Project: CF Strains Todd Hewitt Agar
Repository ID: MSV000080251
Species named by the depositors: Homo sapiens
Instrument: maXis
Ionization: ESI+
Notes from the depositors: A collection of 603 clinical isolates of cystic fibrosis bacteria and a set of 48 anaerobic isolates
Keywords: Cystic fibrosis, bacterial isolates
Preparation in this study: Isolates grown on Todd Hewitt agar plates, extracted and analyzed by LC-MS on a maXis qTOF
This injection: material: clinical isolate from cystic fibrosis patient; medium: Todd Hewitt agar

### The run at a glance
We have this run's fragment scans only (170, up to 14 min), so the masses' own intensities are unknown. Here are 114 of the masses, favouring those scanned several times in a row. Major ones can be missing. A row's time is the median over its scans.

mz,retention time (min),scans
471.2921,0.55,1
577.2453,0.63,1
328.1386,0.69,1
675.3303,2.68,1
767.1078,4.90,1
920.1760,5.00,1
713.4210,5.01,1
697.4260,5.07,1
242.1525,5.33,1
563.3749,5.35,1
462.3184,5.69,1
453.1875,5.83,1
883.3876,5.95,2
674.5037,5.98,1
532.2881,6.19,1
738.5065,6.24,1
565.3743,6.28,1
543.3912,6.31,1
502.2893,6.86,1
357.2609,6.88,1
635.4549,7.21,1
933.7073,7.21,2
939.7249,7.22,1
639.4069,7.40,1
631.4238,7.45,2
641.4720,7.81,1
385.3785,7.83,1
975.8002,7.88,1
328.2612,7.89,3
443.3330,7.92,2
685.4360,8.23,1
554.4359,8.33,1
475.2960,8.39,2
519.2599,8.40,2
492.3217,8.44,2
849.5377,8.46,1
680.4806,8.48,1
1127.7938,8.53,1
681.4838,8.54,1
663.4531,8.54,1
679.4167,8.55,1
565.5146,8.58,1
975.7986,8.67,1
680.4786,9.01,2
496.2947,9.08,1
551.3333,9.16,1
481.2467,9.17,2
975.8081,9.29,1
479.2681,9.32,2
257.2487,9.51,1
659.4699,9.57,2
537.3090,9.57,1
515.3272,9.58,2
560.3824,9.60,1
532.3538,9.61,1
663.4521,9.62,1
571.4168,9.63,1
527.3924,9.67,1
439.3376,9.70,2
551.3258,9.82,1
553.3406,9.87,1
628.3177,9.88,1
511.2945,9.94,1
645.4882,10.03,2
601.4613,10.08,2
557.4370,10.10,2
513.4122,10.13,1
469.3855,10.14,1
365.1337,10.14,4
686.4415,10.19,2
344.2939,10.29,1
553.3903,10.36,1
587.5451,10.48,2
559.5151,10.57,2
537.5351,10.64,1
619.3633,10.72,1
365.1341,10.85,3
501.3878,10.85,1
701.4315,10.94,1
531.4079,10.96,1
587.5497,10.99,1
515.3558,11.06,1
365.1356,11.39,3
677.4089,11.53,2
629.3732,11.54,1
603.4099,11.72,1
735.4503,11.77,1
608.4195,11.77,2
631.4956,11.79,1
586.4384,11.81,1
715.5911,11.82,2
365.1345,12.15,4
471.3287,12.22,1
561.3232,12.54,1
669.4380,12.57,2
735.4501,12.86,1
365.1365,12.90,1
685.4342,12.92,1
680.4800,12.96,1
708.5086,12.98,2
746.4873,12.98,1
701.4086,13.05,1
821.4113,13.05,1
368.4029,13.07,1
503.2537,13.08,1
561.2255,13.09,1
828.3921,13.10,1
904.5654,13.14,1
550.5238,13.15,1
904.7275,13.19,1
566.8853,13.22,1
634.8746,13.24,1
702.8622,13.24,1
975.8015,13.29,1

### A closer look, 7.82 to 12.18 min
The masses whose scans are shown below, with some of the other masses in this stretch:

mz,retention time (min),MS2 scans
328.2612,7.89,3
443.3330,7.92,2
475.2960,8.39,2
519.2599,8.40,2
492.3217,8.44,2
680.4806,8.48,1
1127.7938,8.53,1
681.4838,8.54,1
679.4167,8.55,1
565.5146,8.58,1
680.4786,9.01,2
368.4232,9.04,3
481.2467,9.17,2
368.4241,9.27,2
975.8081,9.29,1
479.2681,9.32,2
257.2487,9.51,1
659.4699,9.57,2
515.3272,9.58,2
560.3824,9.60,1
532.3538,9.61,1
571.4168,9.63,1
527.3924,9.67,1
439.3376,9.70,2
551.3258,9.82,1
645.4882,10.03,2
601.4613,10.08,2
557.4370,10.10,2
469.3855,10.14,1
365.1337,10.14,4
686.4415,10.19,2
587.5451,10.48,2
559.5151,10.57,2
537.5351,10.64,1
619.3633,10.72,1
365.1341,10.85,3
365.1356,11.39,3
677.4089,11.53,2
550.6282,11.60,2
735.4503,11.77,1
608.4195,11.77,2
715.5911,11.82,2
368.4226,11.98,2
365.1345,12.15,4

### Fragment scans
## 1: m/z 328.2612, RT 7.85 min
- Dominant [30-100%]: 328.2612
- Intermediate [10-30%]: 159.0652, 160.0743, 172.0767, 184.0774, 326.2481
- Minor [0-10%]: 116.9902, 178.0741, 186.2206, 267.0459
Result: Composition C22H34NO+; not identified further. This scan alone may not settle the call.

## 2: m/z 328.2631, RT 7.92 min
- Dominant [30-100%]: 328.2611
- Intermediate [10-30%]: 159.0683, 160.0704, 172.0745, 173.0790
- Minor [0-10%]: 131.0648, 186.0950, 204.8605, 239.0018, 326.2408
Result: Composition C22H34NO+; not identified further. This scan alone may not settle the call.

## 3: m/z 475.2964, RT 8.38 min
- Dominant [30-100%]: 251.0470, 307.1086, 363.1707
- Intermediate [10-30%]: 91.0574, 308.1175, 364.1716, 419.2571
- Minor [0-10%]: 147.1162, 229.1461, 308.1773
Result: Ion C28H44O4P+, likely [M+H]+ of C28H43O4P; structure open. Estimated probability 0.74. Class: Organic phosphoric acids and derivatives.
Structure candidates for C28H43O4P [M+H]+, most likely first:
- CC(C)(C)CC(C)(C)c1ccc(OP(=O)(O)Oc2ccc(C(C)(C)CC(C)(C)C)cc2)cc1, p=24%
- bis(4-tert-butylphenyl) 2-ethylhexyl phosphate, CCCCC(CC)COP(=O)(Oc1ccc(C(C)(C)C)cc1)Oc1ccc(C(C)(C)C)cc1, p=18%
- bis(2,4-ditert-butylphenyl) hydrogen phosphate, CC(C)(C)c1ccc(OP(=O)(O)Oc2ccc(C(C)(C)C)cc2C(C)(C)C)c(C(C)(C)C)c1, p=3%
- something else, p=55%
Peaks:
- m/z 147.1162 C11H15+
- m/z 307.1086 C16H20O4P+
- m/z 363.1707 C20H28O4P+

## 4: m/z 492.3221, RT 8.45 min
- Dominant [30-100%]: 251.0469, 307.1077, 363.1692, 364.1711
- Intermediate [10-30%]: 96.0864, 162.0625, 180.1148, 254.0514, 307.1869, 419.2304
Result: Comes out with scan 3, and together they fit one molecule, C28H43O4P, as [M+H]+ there and [M+NH4]+ here. Going by this scan only: Tentative composition C30H42N3O3+. Estimated probability 0.59.
Peaks:
- m/z 307.1077 C18H15N2O3+
- m/z 363.1692 C22H23N2O3+
- m/z 419.2304 C26H31N2O3+ (loss of C4H11N)

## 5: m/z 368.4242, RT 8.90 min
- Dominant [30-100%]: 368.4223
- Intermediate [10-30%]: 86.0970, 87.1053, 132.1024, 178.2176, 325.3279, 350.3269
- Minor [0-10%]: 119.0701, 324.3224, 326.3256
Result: Tentative composition C25H54N+.

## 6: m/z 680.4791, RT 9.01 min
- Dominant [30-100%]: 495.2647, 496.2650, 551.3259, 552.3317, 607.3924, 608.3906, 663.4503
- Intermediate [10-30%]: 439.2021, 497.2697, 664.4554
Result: [M+NH4]+ of C42H63O4P; probably Tris(2,4-di-tert-butylphenyl)phosphate, CC(C)(C)c1ccc(OP(=O)(Oc2ccc(C(C)(C)C)cc2C(C)(C)C)Oc2ccc(C(C)(C)C)cc2C(C)(C)C)c(C(C)(C)C)c1 or a near isomer. Estimated probability 0.80. Class: Organic phosphoric acids and derivatives.
Structure candidates for C42H63O4P [M+NH4]+, most likely first:
- Tris(2,4-di-tert-butylphenyl)phosphate, CC(C)(C)c1ccc(OP(=O)(Oc2ccc(C(C)(C)C)cc2C(C)(C)C)Oc2ccc(C(C)(C)C)cc2C(C)(C)C)c(C(C)(C)C)c1, p=39%
- something else, p=61%
Peaks:
- m/z 439.2021 C26H32O4P+
- m/z 495.2647 C30H40O4P+
- m/z 551.3259 C34H48O4P+
- m/z 607.3924 C38H56O4P+ (loss of C4H11N)
- m/z 663.4503 C42H64O4P+ (loss of NH3)

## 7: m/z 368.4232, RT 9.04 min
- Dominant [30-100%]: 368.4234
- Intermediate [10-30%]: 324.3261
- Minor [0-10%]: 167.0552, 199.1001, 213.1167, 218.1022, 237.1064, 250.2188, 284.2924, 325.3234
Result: Tentative composition C25H54N+. This scan alone may not settle the call.

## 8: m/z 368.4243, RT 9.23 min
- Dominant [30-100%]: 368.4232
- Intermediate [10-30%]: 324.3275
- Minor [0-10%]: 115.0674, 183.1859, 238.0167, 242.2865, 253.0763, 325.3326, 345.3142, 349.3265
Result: Tentative composition C25H54N+. This scan alone may not settle the call.

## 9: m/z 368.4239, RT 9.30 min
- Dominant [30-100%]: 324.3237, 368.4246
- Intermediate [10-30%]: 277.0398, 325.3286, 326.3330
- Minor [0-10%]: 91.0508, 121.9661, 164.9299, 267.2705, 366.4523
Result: Tentative composition C25H54N+. This scan alone may not settle the call.

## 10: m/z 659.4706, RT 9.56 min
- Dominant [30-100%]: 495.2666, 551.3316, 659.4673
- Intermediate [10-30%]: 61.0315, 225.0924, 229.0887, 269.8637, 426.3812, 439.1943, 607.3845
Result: No confident formula. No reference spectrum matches.

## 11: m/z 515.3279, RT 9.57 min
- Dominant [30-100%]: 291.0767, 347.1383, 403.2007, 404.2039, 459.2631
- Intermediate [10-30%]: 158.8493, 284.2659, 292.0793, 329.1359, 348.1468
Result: Tentative composition C31H48O4P+. This scan alone may not settle the call.

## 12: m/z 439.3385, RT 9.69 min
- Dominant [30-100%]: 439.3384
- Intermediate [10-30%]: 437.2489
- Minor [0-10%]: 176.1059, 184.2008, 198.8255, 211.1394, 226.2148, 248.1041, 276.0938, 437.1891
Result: Tentative composition C24H48NaO5+. This ion alone may not settle the call.

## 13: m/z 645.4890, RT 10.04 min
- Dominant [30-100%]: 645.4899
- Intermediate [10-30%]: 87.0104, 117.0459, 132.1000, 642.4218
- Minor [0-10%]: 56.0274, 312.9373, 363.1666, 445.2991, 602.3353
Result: Tentative composition C34H70NaO9+. This ion alone may not settle the call.

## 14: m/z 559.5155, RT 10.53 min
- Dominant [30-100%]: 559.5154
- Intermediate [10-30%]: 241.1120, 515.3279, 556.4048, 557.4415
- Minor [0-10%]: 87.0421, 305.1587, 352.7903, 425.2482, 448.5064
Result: Tentative composition C34H68N2NaO2+. This ion alone may not settle the call.

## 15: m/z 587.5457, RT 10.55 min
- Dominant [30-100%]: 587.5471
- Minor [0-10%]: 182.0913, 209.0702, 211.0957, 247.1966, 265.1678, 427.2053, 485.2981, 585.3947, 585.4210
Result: Tentative composition C36H72N2NaO2+. This ion alone may not settle the call.

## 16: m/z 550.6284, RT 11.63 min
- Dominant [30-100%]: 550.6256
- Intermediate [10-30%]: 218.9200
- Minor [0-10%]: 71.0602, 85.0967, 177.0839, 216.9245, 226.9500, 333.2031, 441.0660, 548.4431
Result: Tentative composition C38H80N+.

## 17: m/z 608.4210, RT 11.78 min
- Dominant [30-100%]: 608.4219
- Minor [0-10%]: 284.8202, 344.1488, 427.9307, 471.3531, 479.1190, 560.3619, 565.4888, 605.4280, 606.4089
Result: Tentative composition C36H60NNaO3P+. This ion alone may not settle the call.

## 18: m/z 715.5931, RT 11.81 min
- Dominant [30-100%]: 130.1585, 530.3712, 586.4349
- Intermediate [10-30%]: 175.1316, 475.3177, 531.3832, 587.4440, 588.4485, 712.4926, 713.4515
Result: Fragments with one fitting formula: 130.1585 C8H20N+. No confident formula. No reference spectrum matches.

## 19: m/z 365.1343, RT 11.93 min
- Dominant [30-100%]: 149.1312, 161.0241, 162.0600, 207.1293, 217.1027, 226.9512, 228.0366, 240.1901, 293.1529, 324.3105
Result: Tentative composition C20H22NaO5+. This scan alone may not settle the call.

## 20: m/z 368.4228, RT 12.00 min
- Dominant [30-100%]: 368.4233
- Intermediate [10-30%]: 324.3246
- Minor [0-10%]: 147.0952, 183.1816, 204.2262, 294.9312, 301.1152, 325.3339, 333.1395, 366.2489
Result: Tentative composition C25H54N+. This scan alone may not settle the call.

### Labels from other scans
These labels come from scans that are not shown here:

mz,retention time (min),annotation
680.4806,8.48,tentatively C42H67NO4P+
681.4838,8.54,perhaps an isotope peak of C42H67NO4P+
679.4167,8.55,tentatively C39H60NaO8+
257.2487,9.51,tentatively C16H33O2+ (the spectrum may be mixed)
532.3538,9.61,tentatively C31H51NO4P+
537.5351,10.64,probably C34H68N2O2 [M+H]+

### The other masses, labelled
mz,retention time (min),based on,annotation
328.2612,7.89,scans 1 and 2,probably C22H34NO+
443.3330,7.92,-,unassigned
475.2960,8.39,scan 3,probably C28H43O4P [M+H]+
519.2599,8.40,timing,probably [M+2Na-H]+ of the molecule that gives 475.2960 (C28H43O4P)
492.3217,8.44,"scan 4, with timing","tentatively C30H42N3O3+, though it may just be [M+NH4]+ of the molecule that gives 475.2960 (C28H43O4P)"
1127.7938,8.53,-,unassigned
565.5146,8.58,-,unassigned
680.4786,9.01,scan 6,"likely Tris(2,4-di-tert-butylphenyl)phosphate or an isomer, C42H63O4P [M+NH4]+, usually a lab contaminant"
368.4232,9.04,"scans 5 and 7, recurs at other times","tentatively C25H54N+ (perhaps background, or a peak's tail)"
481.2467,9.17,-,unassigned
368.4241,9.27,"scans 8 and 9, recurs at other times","tentatively C25H54N+ (perhaps background, or a peak's tail)"
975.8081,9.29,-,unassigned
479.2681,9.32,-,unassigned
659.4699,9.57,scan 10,unassigned
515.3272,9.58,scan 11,tentatively C31H48O4P+
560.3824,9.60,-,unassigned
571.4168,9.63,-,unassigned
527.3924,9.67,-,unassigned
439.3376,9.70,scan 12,tentatively C24H48NaO5+
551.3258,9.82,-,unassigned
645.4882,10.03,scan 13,"tentatively C34H70NaO9+, in a PEG-type series, so probably a contaminant"
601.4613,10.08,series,"likely a PEG-type polymer or detergent, in a series 44.026 Da apart in neutral mass"
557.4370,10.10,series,"likely a PEG-type polymer or detergent, in a series 44.026 Da apart in neutral mass"
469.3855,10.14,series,"likely a PEG-type polymer or detergent, in a series 44.026 Da apart in neutral mass"
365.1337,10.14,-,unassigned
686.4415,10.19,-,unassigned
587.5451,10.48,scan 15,tentatively C36H72N2NaO2+
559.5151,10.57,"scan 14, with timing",probably [M+Na]+ of the molecule that gives 537.5351 (C34H68N2O2)
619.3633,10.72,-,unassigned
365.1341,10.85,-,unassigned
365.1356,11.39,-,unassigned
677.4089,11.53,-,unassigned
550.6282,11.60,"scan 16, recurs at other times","tentatively C38H80N+ (perhaps background, or a peak's tail)"
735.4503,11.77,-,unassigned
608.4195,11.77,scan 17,tentatively C36H60NNaO3P+
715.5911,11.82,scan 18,unassigned
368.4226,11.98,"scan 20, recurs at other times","tentatively C25H54N+ (perhaps background, or a peak's tail)"
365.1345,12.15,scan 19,tentatively C20H22NaO5+

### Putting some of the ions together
- At 8.39 min, 2 masses probably come from one molecule, C28H43O4P: 475.2960 [M+H]+ and 519.2599 [M+2Na-H]+.
- At 10.64 min, 2 masses probably come from one molecule, C34H68N2O2: 537.5351 [M+H]+ and 559.5151 [M+Na]+.